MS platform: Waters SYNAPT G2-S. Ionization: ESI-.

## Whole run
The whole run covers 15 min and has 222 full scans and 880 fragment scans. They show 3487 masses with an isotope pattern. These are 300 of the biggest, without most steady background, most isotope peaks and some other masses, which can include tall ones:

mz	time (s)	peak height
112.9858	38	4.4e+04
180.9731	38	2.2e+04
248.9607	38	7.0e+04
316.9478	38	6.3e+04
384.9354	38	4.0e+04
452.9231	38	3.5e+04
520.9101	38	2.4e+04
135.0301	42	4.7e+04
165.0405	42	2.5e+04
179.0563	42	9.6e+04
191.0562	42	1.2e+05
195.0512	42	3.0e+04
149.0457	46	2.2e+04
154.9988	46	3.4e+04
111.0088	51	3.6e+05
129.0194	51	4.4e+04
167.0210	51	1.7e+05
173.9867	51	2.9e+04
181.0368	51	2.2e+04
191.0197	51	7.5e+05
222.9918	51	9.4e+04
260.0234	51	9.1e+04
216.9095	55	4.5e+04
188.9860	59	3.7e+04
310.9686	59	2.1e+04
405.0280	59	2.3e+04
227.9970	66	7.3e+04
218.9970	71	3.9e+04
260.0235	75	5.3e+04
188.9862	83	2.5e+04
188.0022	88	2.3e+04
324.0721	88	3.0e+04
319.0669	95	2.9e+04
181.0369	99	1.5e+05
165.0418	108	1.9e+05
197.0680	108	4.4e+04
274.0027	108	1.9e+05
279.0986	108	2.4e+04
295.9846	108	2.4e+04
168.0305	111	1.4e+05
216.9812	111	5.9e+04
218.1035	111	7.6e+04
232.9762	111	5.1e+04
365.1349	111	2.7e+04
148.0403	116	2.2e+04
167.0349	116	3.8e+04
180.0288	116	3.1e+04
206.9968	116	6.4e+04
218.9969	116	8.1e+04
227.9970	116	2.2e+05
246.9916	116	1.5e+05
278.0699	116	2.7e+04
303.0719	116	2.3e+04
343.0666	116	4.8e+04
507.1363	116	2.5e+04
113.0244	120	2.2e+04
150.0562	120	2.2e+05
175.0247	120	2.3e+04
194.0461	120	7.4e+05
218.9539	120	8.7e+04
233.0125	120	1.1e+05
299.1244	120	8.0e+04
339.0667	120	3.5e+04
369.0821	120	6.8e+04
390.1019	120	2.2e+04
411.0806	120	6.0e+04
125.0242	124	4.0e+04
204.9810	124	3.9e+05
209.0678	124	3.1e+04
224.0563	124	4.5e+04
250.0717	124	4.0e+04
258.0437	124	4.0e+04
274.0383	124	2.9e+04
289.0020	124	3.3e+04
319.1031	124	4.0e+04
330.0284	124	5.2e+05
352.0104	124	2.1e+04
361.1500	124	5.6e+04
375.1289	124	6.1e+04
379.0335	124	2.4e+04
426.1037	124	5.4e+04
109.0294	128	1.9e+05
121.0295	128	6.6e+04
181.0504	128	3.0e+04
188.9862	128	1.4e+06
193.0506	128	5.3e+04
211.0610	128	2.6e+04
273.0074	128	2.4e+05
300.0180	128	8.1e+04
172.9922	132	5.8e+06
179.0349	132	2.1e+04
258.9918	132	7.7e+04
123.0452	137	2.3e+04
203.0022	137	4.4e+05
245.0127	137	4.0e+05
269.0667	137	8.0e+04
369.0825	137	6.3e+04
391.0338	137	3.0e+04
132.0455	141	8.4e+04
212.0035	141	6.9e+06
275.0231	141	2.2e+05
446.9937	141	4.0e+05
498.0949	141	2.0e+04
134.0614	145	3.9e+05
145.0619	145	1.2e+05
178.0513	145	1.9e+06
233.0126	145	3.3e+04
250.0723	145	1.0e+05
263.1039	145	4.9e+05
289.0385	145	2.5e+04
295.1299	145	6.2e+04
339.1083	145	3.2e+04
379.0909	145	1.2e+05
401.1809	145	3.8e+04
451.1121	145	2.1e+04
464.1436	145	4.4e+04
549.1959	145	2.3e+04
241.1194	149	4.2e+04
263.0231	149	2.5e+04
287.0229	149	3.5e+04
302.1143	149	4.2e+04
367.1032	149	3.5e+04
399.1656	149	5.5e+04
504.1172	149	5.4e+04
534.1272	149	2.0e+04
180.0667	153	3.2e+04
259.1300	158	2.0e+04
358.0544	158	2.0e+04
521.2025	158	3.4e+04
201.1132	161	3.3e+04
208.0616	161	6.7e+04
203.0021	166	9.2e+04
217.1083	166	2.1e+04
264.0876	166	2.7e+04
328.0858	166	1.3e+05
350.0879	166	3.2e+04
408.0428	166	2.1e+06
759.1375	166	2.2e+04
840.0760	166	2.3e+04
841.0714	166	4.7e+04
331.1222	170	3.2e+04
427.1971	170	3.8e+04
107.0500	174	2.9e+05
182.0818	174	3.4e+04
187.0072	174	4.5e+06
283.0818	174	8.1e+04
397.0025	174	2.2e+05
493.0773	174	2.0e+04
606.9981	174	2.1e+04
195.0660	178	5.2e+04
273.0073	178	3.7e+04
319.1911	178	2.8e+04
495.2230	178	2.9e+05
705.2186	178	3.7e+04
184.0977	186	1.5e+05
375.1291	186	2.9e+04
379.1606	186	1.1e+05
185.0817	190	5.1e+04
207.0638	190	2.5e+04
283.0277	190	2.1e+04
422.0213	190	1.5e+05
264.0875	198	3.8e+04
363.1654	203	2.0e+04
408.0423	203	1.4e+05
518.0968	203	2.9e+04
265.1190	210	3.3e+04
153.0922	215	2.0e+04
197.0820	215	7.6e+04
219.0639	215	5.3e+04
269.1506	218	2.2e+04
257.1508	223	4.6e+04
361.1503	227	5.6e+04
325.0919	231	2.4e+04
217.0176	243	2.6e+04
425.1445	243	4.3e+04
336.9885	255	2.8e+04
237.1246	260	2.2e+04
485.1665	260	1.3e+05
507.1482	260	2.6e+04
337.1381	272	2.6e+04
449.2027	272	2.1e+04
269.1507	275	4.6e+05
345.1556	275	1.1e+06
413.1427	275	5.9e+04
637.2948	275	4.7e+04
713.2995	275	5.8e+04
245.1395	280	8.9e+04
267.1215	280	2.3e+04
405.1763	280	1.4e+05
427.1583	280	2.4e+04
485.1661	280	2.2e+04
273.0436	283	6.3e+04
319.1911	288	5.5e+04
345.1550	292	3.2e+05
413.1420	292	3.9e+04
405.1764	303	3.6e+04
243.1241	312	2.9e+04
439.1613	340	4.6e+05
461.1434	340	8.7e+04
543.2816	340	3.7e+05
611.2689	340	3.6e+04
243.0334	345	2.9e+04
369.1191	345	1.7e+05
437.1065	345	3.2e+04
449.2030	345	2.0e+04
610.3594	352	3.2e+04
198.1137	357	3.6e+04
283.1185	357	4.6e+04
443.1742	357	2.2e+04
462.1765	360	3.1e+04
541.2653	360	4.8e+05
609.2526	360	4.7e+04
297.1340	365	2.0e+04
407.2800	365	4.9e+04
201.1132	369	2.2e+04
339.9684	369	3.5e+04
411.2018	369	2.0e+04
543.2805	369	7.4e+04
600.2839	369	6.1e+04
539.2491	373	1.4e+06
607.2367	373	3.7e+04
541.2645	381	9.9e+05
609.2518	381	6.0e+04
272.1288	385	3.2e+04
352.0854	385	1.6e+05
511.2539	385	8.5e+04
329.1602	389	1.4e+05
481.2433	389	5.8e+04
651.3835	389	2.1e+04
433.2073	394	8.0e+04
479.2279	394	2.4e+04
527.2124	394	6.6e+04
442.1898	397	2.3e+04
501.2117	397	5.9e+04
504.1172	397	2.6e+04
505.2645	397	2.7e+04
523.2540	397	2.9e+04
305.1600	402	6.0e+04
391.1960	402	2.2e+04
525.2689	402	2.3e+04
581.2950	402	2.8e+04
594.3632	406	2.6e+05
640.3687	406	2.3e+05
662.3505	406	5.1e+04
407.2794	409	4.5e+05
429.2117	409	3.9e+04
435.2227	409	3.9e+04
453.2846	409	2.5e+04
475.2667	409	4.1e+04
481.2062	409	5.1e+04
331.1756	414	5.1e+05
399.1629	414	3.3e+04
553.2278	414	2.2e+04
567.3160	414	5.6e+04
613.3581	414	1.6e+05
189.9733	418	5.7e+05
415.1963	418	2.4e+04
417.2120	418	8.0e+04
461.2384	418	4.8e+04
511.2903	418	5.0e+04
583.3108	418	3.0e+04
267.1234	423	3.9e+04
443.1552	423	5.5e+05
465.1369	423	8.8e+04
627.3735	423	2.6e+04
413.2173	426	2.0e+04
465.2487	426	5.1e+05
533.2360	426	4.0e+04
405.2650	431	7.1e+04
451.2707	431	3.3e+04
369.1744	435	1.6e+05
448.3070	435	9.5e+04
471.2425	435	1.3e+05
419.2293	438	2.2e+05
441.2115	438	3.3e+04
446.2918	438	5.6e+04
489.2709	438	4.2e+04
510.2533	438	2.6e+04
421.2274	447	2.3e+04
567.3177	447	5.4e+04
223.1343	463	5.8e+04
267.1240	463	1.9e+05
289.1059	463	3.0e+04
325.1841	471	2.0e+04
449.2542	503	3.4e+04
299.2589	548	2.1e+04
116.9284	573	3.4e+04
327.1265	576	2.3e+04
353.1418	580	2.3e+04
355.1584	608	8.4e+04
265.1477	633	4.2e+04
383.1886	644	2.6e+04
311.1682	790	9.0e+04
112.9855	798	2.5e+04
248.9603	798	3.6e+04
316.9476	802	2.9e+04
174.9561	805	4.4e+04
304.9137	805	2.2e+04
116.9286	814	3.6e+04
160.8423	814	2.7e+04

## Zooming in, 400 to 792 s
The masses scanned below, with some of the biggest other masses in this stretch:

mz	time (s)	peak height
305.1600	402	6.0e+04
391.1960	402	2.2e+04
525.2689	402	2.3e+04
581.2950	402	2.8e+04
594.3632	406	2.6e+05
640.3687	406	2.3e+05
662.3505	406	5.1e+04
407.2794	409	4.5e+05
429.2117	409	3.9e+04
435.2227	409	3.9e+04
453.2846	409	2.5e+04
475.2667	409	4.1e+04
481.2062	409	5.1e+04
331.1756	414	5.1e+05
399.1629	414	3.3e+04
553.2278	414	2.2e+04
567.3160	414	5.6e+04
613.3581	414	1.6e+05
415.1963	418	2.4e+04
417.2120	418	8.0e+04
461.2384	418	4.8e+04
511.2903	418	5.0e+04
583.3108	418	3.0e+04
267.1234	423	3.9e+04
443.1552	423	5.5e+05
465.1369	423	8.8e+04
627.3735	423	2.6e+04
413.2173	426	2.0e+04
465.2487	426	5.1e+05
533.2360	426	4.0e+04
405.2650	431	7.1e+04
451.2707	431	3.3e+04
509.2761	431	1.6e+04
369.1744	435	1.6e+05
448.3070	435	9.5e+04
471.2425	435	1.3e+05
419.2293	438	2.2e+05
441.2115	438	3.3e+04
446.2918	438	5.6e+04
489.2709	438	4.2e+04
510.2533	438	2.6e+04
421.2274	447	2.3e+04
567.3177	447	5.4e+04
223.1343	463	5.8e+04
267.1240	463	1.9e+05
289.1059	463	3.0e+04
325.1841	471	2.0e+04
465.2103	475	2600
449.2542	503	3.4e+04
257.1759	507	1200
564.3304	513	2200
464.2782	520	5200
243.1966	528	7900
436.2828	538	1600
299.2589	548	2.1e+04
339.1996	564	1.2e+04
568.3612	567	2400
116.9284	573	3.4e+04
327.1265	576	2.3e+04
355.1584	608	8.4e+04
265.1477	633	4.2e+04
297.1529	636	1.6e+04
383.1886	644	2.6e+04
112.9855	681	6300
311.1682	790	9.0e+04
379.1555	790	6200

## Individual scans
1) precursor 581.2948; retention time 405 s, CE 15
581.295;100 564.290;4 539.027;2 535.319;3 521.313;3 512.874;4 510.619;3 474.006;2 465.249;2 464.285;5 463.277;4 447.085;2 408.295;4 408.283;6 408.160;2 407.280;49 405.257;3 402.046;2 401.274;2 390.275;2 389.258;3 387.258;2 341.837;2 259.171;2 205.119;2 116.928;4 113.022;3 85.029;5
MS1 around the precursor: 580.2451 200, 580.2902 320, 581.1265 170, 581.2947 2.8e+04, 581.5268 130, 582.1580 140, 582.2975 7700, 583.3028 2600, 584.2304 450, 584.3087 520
Ion C30H45O11-, likely [M-H]- of C30H46O11; structure open. This scan alone may not settle the call.
Assigned peaks: m/z 85.029 C4H5O2-; m/z 387.258 C24H35O4-; m/z 389.258 C20H37O7-; m/z 401.274 C25H37O4-; m/z 407.280 C24H39O5-; m/z 581.295 precursor

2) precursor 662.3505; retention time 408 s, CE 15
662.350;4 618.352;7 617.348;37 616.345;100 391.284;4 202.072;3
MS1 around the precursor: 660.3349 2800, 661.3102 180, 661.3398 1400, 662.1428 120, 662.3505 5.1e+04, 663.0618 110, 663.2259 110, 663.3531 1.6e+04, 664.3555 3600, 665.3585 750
Best ion formula, uncertain: C33H53NNaO11-. This ion alone may not settle the call.
Assigned peaks: m/z 616.345 C32H51NNaO9- loss of CH2O2; m/z 662.350 precursor

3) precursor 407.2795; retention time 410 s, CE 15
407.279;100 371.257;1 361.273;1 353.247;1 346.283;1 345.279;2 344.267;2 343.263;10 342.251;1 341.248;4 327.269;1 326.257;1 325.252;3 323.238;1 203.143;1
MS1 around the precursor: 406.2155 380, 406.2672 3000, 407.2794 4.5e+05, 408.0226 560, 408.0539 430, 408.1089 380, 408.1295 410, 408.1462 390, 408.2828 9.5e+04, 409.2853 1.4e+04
Level 3: C24H40O5 | [M-H]- | cholic acid or isomer | CC(CCC(=O)O)C1CCC2C3C(O)CC4CC(O)CCC4(C)C3CC(O)C12C. Class: Lipids and lipid-like molecules > Steroids and steroid derivatives.
Assigned peaks: m/z 323.238 C23H31O-; m/z 325.252 C23H33O-; m/z 327.269 C23H35O- loss of CH4O4; m/z 341.248 C23H33O2-; m/z 343.263 C23H35O2- loss of CH2O2 + H2O; m/z 345.279 C23H37O2- loss of CH2O3; m/z 353.247 C24H33O2- loss of 3 H2O; m/z 361.273 C23H37O3- loss of CH2O2; m/z 371.257 C24H35O3- loss of 2 H2O; m/z 407.279 precursor

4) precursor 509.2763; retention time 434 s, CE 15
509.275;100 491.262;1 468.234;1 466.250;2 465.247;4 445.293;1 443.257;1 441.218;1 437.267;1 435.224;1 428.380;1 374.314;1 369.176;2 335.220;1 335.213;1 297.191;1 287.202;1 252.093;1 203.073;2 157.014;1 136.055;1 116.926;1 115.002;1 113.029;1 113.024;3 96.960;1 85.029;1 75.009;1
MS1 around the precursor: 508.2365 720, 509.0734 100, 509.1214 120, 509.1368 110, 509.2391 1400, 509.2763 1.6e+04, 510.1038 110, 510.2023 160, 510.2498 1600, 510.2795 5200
Best ion formula, uncertain: C27H41O9-. This scan alone may not settle the call.

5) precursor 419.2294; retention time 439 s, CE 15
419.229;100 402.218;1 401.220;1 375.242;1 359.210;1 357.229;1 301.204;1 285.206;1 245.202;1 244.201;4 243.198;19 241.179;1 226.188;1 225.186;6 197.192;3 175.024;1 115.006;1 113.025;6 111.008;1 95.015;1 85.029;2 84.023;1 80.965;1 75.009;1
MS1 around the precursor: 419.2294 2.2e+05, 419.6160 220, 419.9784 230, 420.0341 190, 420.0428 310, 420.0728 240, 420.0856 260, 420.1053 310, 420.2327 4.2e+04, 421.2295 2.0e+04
Ion C20H35O9-, likely [M-H]- of C20H36O9; structure open. Class: Fatty Acyls.
Assigned peaks: m/z 75.009 C2H3O3-; m/z 85.029 C4H5O2-; m/z 113.025 C5H5O3-; m/z 175.024 C6H7O6-; m/z 197.192 C13H25O-; m/z 225.186 C14H25O2-; m/z 243.198 C14H27O3-; m/z 285.206 C16H29O4-; m/z 301.204 C16H29O5-; m/z 357.229 C19H33O6- loss of CH2O3; m/z 359.210 C18H31O7- loss of C2H4O2; m/z 401.220 C20H33O8- loss of H2O; m/z 419.229 precursor

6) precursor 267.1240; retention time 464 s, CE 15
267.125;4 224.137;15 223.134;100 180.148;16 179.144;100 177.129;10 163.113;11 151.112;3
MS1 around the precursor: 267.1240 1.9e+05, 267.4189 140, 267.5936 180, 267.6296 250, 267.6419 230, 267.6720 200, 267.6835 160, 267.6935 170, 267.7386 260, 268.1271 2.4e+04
The ion is C14H19O5-.
Assigned peaks: m/z 163.113 C11H15O-; m/z 177.129 C12H17O- loss of C2H2O4; m/z 179.144 C12H19O- loss of C2O4; m/z 223.134 C13H19O3- loss of CO2; m/z 267.125 precursor

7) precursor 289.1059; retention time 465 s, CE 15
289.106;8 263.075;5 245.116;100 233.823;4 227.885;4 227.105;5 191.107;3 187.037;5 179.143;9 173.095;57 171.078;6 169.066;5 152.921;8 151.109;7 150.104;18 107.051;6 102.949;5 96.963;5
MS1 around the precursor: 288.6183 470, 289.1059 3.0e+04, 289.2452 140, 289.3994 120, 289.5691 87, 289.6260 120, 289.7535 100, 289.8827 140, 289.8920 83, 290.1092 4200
Ion C14H18NaO5-, likely [M+Na-2H]- of C14H20O5; structure open. This ion alone may not settle the call.
Assigned peaks: m/z 107.051 C7H7O-; m/z 169.066 C12H9O-; m/z 173.095 C10H14NaO-; m/z 187.037 C9H8NaO3-; m/z 227.105 C13H16NaO2- loss of CH2O3; m/z 245.116 C13H18NaO3- loss of CO2; m/z 289.106 precursor

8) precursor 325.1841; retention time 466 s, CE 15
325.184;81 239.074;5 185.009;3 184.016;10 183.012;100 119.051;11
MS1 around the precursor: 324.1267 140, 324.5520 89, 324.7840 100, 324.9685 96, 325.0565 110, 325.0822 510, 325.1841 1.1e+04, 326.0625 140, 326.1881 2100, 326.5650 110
Ion C18H29O3S-, likely [M-H]- of C18H30O3S; structure open. Class: Benzene and substituted derivatives.
Ranked candidates for C18H30O3S [M-H]-: 0.24 4-dodecan-6-ylbenzenesulfonic acid, CCCCCCC(CCCCC)c1ccc(S(=O)(=O)O)cc1; 0.13 4-dodecan-3-ylbenzenesulfonic acid, CCCCCCCCCC(CC)c1ccc(S(=O)(=O)O)cc1; 0.11 4-dodecan-5-ylbenzenesulfonic acid, CCCCCCCC(CCCC)c1ccc(S(=O)(=O)O)cc1; 0.05 Dodecylbenzenesulfonic acid, CCCCCCCCCCCCc1ccc(S(=O)(=O)O)cc1; 0.04 4-dodecan-4-ylbenzenesulfonic acid, CCCCCCCCC(CCC)c1ccc(S(=O)(=O)O)cc1; 0.43 none of these
Assigned peaks: m/z 119.051 C8H7O-; m/z 183.012 C8H7O3S-; m/z 239.074 C12H15O3S- loss of C6H14; m/z 325.184 precursor

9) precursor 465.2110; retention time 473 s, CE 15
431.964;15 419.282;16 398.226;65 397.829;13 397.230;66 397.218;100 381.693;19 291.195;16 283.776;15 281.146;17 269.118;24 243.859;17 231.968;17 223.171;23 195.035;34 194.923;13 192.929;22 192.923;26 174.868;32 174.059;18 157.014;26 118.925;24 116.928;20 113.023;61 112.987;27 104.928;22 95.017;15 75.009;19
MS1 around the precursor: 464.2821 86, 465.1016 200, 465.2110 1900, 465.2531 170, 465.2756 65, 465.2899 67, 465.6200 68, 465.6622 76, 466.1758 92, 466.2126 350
Best ion formula, uncertain: C22H34NaO9-. This ion alone may not settle the call. Some main peaks are unassigned, so the spectrum may be mixed.

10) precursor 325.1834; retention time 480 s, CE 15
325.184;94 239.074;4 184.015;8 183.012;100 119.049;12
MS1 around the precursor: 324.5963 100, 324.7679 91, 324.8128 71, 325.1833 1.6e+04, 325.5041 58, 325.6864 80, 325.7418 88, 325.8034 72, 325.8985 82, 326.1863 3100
Ion C18H29O3S-, likely [M-H]- of C18H30O3S; structure open. Class: Benzene and substituted derivatives.
Ranked candidates for C18H30O3S [M-H]-: 0.24 4-dodecan-6-ylbenzenesulfonic acid, CCCCCCC(CCCCC)c1ccc(S(=O)(=O)O)cc1; 0.13 4-dodecan-3-ylbenzenesulfonic acid, CCCCCCCCCC(CC)c1ccc(S(=O)(=O)O)cc1; 0.11 4-dodecan-5-ylbenzenesulfonic acid, CCCCCCCC(CCCC)c1ccc(S(=O)(=O)O)cc1; 0.05 Dodecylbenzenesulfonic acid, CCCCCCCCCCCCc1ccc(S(=O)(=O)O)cc1; 0.04 4-dodecan-4-ylbenzenesulfonic acid, CCCCCCCCC(CCC)c1ccc(S(=O)(=O)O)cc1; 0.43 none of these
Assigned peaks: m/z 119.049 C8H7O-; m/z 183.012 C8H7O3S-; m/z 239.074 C12H15O3S- loss of C6H14; m/z 325.184 precursor

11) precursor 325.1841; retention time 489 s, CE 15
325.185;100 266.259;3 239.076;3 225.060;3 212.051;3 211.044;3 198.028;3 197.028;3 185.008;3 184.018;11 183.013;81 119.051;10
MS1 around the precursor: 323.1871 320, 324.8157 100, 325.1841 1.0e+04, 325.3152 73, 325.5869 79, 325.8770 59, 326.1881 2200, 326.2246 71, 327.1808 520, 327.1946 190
Ion C18H29O3S-, likely [M-H]- of C18H30O3S; structure open. Class: Benzene and substituted derivatives.
Ranked candidates for C18H30O3S [M-H]-: 0.24 4-dodecan-6-ylbenzenesulfonic acid, CCCCCCC(CCCCC)c1ccc(S(=O)(=O)O)cc1; 0.13 4-dodecan-3-ylbenzenesulfonic acid, CCCCCCCCCC(CC)c1ccc(S(=O)(=O)O)cc1; 0.11 4-dodecan-5-ylbenzenesulfonic acid, CCCCCCCC(CCCC)c1ccc(S(=O)(=O)O)cc1; 0.05 Dodecylbenzenesulfonic acid, CCCCCCCCCCCCc1ccc(S(=O)(=O)O)cc1; 0.04 4-dodecan-4-ylbenzenesulfonic acid, CCCCCCCCC(CCC)c1ccc(S(=O)(=O)O)cc1; 0.43 none of these
Assigned peaks: m/z 119.051 C8H7O-; m/z 183.013 C8H7O3S-; m/z 211.044 C10H11O3S-; m/z 325.185 precursor

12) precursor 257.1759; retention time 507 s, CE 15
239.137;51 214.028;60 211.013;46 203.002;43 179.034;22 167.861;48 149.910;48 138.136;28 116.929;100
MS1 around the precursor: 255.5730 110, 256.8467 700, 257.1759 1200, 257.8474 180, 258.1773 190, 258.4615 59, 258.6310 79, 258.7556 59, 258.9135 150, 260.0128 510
Best ion formula, uncertain: C14H25O4-. Some main peaks are unassigned, so the spectrum may be mixed. The spectrum may be mixed.

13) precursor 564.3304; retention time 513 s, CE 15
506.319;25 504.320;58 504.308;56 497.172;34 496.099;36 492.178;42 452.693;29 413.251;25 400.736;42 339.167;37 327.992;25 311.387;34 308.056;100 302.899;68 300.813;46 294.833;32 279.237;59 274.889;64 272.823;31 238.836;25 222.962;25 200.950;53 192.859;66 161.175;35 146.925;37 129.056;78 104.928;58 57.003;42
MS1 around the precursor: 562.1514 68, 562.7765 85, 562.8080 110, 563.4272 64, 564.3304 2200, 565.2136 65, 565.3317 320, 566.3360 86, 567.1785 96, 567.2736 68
Best ion formula, uncertain: C27H51NO9P-. Some main peaks are unassigned, so the spectrum may be mixed.

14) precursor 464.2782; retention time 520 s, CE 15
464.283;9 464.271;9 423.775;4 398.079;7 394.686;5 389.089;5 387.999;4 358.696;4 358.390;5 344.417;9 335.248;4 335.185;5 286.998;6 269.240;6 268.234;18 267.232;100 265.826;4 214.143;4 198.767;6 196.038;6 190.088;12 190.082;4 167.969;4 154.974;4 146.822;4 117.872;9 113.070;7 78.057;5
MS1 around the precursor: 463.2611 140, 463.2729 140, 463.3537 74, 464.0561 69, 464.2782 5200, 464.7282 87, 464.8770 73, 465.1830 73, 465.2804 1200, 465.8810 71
Level 3: LPE 17:1 | C22H44NO7P | [M-H]-.
Assigned peaks: m/z 78.057 C2H8NO2-; m/z 154.974 C2H4O6P-; m/z 190.088 C11H12NO2-; m/z 196.038 C5H11NO5P-; m/z 267.232 C17H31O2-; m/z 464.283 precursor

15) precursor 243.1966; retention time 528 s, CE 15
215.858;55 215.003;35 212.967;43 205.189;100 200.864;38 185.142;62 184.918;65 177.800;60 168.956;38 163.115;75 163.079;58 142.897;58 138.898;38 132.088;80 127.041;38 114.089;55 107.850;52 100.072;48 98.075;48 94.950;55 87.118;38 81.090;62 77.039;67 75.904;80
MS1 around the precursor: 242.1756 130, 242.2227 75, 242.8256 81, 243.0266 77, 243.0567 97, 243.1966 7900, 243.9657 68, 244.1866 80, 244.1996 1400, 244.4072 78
Best ion formula, uncertain: C14H27O3-. Some main peaks are unassigned, so the spectrum may be mixed.

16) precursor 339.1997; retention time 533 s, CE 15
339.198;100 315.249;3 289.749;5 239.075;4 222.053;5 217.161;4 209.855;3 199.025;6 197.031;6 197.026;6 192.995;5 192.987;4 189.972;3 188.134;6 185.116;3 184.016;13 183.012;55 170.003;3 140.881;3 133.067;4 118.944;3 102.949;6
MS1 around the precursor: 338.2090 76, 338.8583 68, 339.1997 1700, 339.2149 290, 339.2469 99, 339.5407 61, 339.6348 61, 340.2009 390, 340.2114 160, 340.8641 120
Ion C19H31O3S-, likely [M-H]- of C19H32O3S; structure open.
Ranked candidates for C19H32O3S [M-H]-: 0.46 4-tridecylbenzenesulfonic acid, CCCCCCCCCCCCCc1ccc(S(=O)(=O)O)cc1; 0.04 3-tridecylbenzenesulfonic acid, CCCCCCCCCCCCCc1cccc(S(=O)(=O)O)c1; 0.50 none of these
Assigned peaks: m/z 133.067 C9H9O-; m/z 183.012 C8H7O3S-; m/z 217.161 C15H21O-; m/z 239.075 C12H15O3S-; m/z 339.198 precursor

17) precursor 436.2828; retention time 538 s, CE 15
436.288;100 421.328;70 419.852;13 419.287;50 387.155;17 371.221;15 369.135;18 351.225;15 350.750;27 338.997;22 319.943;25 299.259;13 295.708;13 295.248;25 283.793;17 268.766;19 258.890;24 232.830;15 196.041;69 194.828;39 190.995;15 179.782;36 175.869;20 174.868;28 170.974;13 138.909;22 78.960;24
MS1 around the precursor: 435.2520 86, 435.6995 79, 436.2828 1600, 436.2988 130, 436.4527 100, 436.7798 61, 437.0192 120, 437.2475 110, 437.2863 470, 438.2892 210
The ion is C21H43NO6P-. This scan alone may not settle the call. Some main peaks are unassigned, so the spectrum may be mixed.

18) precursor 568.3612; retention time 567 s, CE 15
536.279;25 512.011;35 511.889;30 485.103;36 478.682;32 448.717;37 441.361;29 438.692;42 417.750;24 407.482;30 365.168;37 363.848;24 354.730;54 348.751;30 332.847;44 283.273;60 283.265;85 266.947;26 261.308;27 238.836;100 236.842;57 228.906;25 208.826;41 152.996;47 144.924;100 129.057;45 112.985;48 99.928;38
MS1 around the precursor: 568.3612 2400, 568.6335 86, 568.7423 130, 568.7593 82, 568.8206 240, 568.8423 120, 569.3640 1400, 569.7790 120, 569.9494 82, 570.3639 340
Best ion formula, uncertain: C27H55NO9P-. Some main peaks are unassigned, so the spectrum may be mixed.

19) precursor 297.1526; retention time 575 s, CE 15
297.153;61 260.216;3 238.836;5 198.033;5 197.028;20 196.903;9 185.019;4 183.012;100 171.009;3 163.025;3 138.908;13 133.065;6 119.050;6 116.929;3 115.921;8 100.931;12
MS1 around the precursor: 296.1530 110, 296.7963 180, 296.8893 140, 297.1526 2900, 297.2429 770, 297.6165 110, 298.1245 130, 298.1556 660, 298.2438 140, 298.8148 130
Ion C16H25O3S-, likely [M-H]- of C16H26O3S; structure open. Class: Benzene and substituted derivatives.
Ranked candidates for C16H26O3S [M-H]-: 0.08 4-decan-5-ylbenzenesulfonic acid, CCCCCC(CCCC)c1ccc(S(=O)(=O)O)cc1; 0.05 4-decan-3-ylbenzenesulfonic acid, CCCCCCCC(CC)c1ccc(S(=O)(=O)O)cc1; 0.04 4-(7-methylnonan-3-yl)benzenesulfonic acid, CCC(C)CCCC(CC)c1ccc(S(=O)(=O)O)cc1; 0.83 none of these
Assigned peaks: m/z 119.050 C8H7O-; m/z 133.065 C9H9O-; m/z 183.012 C8H7O3S-; m/z 197.028 C9H9O3S-; m/z 297.153 precursor

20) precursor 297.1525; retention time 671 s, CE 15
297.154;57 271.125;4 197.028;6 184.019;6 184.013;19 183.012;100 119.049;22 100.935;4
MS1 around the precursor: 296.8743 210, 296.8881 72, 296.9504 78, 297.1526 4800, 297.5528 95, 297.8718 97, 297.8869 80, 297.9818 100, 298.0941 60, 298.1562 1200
Ion C16H25O3S-, likely [M-H]- of C16H26O3S; structure open. Class: Benzene and substituted derivatives.
Ranked candidates for C16H26O3S [M-H]-: 0.18 4-decan-3-ylbenzenesulfonic acid, CCCCCCCC(CC)c1ccc(S(=O)(=O)O)cc1; 0.07 4-decan-2-ylbenzenesulfonic acid, CCCCCCCCC(C)c1ccc(S(=O)(=O)O)cc1; 0.05 4-decylbenzenesulfonic acid, CCCCCCCCCCc1ccc(S(=O)(=O)O)cc1; 0.04 4-decan-5-ylbenzenesulfonic acid, CCCCCC(CCCC)c1ccc(S(=O)(=O)O)cc1; 0.04 C10-LAS, CCCCCCC(CCC)c1ccc(S(=O)(=O)O)cc1; 0.62 none of these
Assigned peaks: m/z 119.049 C8H7O-; m/z 183.012 C8H7O3S-; m/z 197.028 C9H9O3S-; m/z 297.154 precursor

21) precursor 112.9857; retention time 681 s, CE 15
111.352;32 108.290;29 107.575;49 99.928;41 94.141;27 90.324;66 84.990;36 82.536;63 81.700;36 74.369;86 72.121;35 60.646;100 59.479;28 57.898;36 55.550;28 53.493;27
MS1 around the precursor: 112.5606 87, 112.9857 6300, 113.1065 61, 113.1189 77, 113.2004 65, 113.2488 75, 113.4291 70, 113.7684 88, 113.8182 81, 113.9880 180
The ion is C2F3O2-. Some main peaks are unassigned, so the spectrum may be mixed.

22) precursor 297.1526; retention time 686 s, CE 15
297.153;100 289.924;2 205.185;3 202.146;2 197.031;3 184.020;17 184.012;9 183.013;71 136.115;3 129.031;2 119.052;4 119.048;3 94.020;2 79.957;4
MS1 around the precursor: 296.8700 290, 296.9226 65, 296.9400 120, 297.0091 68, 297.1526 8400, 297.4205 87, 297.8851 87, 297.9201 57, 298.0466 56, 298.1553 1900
Ion C16H25O3S-, likely [M-H]- of C16H26O3S; structure open. Class: Benzene and substituted derivatives.
Ranked candidates for C16H26O3S [M-H]-: 0.33 4-decylbenzenesulfonic acid, CCCCCCCCCCc1ccc(S(=O)(=O)O)cc1; 0.04 4-decan-3-ylbenzenesulfonic acid, CCCCCCCC(CC)c1ccc(S(=O)(=O)O)cc1; 0.63 none of these
Assigned peaks: m/z 183.013 C8H7O3S-; m/z 297.153 precursor

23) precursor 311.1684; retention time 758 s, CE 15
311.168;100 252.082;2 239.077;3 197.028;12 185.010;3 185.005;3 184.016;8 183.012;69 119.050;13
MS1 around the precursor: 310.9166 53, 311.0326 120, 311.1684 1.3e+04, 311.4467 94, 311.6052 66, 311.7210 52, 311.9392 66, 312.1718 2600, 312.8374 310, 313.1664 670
Ion C17H27O3S-, likely [M-H]- of C17H28O3S; structure open. Class: Benzene and substituted derivatives.
Ranked candidates for C17H28O3S [M-H]-: 0.13 4-undecan-3-ylbenzenesulfonic acid, CCCCCCCCC(CC)c1ccc(S(=O)(=O)O)cc1; 0.11 4-undecan-6-ylbenzenesulfonic acid, CCCCCC(CCCCC)c1ccc(S(=O)(=O)O)cc1; 0.07 C11-LAS, CCCCCCC(CCCC)c1ccc(S(=O)(=O)O)cc1; 0.07 4-undecan-2-ylbenzenesulfonic acid, CCCCCCCCCC(C)c1ccc(S(=O)(=O)O)cc1; 0.62 none of these
Assigned peaks: m/z 119.050 C8H7O-; m/z 183.012 C8H7O3S-; m/z 197.028 C9H9O3S-; m/z 311.168 precursor

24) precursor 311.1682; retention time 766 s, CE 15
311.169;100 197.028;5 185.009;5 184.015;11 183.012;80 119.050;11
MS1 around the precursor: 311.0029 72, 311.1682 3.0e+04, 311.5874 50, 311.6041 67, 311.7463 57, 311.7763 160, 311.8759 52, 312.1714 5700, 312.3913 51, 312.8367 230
Ion C17H27O3S-, likely [M-H]- of C17H28O3S; structure open. Class: Benzene and substituted derivatives.
Ranked candidates for C17H28O3S [M-H]-: 0.13 4-undecan-3-ylbenzenesulfonic acid, CCCCCCCCC(CC)c1ccc(S(=O)(=O)O)cc1; 0.11 4-undecan-6-ylbenzenesulfonic acid, CCCCCC(CCCCC)c1ccc(S(=O)(=O)O)cc1; 0.07 C11-LAS, CCCCCCC(CCCC)c1ccc(S(=O)(=O)O)cc1; 0.07 4-undecan-2-ylbenzenesulfonic acid, CCCCCCCCCC(C)c1ccc(S(=O)(=O)O)cc1; 0.62 none of these
Assigned peaks: m/z 119.050 C8H7O-; m/z 183.012 C8H7O3S-; m/z 197.028 C9H9O3S-; m/z 311.169 precursor

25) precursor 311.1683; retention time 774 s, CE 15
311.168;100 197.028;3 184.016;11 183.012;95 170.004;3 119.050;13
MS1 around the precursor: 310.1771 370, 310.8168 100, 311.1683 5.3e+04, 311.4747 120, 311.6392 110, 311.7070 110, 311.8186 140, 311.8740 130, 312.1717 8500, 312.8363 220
Ion C17H27O3S-, likely [M-H]- of C17H28O3S; structure open.
Ranked candidates for C17H28O3S [M-H]-: 0.13 4-undecan-3-ylbenzenesulfonic acid, CCCCCCCCC(CC)c1ccc(S(=O)(=O)O)cc1; 0.11 4-undecan-6-ylbenzenesulfonic acid, CCCCCC(CCCCC)c1ccc(S(=O)(=O)O)cc1; 0.07 C11-LAS, CCCCCCC(CCCC)c1ccc(S(=O)(=O)O)cc1; 0.07 4-undecan-2-ylbenzenesulfonic acid, CCCCCCCCCC(C)c1ccc(S(=O)(=O)O)cc1; 0.62 none of these
Assigned peaks: m/z 119.050 C8H7O-; m/z 183.012 C8H7O3S-; m/z 311.168 precursor

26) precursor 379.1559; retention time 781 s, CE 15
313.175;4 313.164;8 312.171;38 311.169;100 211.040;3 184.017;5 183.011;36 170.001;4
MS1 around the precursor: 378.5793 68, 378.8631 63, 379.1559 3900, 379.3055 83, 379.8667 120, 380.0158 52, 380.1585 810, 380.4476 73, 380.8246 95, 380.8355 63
This mass peaks at the same time as that of scan 23, and together they fit one molecule, C17H28O3S, as [M-H]- there and [M-H+HCOONa]- here. The ion is then C18H28NaO5S-.

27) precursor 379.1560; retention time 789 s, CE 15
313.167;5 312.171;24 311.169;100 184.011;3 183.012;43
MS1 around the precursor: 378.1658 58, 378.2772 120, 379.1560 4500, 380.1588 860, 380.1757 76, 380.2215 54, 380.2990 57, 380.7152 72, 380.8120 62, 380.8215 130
This mass peaks at the same time as that of scan 23, and the two masses fit one molecule, C17H28O3S, as [M-H]- there and [M-H+HCOONa]- here. That would make the ion C18H28NaO5S-.
Assigned peaks: m/z 183.012 C8H7O3S-

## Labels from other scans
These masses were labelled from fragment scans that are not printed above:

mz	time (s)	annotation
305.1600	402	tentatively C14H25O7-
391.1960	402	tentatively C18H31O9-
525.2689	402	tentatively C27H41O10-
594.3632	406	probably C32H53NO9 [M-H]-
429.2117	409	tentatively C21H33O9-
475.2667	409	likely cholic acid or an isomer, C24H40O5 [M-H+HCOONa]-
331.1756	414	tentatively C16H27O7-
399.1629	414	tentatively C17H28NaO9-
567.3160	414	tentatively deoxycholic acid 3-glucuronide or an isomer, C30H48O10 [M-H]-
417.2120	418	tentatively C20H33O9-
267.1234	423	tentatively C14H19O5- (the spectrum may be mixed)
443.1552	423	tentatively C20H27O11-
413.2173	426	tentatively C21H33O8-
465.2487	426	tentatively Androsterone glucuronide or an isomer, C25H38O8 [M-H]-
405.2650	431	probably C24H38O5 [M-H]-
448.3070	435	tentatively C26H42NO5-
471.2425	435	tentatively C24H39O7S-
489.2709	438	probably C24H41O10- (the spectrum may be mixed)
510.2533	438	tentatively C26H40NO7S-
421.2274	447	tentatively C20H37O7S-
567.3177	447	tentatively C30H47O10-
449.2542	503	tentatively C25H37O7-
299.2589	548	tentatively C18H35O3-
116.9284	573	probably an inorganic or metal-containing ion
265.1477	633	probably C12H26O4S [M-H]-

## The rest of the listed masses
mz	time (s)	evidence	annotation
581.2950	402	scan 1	probably C30H46O11 [M-H]-
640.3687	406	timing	probably [M+HCOO]- of the molecule that gives 594.3632 (C32H53NO9)
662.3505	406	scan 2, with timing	probably [M-H+HCOONa]- of the molecule that gives 594.3632 (C32H53NO9)
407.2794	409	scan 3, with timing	probably [M-H]- of the molecule that gives 475.2667 (likely cholic acid or an isomer)
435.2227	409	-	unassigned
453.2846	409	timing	probably [M+HCOO]- of the molecule that gives 475.2667 (likely cholic acid or an isomer)
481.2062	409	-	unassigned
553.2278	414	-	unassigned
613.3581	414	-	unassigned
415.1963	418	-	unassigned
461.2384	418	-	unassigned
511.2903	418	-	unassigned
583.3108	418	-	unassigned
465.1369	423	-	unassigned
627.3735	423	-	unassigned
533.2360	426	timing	probably [M-H+HCOONa]- of the molecule that gives 465.2487 (tentatively Androsterone glucuronide or an isomer)
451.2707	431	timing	probably [M+HCOO]- of the molecule that gives 405.2650 (C24H38O5)
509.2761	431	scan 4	tentatively C27H41O9-
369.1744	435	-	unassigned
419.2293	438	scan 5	probably C20H36O9 [M-H]-
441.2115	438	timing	probably [M+Na-2H]- of the molecule that gives 419.2293 (C20H36O9)
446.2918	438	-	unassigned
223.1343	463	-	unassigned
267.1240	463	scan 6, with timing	probably [M-H]- of the molecule that gives 289.1059 (C14H20O5)
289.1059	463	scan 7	probably C14H20O5 [M+Na-2H]-
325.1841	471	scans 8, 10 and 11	probably C18H30O3S [M-H]-
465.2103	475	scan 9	tentatively C22H34NaO9- (the spectrum may be mixed)
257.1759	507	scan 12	tentatively C14H25O4- (the spectrum may be mixed)
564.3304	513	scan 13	tentatively C27H51NO9P- (the spectrum may be mixed)
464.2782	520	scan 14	LPE 17:1, C22H44NO7P [M-H]-
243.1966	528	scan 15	tentatively C14H27O3- (the spectrum may be mixed)
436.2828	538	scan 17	probably C21H43NO6P- (the spectrum may be mixed)
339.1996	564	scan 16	probably C19H32O3S [M-H]-
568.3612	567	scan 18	tentatively C27H55NO9P- (the spectrum may be mixed)
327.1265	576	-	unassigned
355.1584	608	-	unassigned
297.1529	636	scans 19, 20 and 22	probably C16H26O3S [M-H]-
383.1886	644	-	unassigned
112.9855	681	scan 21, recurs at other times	probably C2F3O2- (the spectrum may be mixed) (perhaps background, or a peak's tail)
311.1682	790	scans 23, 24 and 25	probably C17H28O3S [M-H]-
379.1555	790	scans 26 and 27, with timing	probably [M-H+HCOONa]- of the molecule that gives 311.1682 (C17H28O3S)

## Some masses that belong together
- At 406 s, 3 masses probably come from one molecule, C32H53NO9: 594.3632 [M-H]-, 640.3687 [M+HCOO]- and 662.3505 [M-H+HCOONa]-.
- At 409 s, 3 masses probably come from one molecule, likely cholic acid or an isomer (C24H40O5): 475.2667 [M-H+HCOONa]-, 407.2794 [M-H]- and 453.2846 [M+HCOO]-.
- At 426 s, 2 masses probably come from one molecule, tentatively Androsterone glucuronide or an isomer (C25H38O8): 465.2487 [M-H]- and 533.2360 [M-H+HCOONa]-.
- At 431 s, 2 masses probably come from one molecule, C24H38O5: 405.2650 [M-H]- and 451.2707 [M+HCOO]-.
- At 438 s, 2 masses probably come from one molecule, C20H36O9: 419.2293 [M-H]- and 441.2115 [M+Na-2H]-.
- At 463 s, 2 masses probably come from one molecule, C14H20O5: 289.1059 [M+Na-2H]- and 267.1240 [M-H]-.
- At 790 s, 2 masses probably come from one molecule, C17H28O3S: 311.1682 [M-H]- and 379.1555 [M-H+HCOONa]-.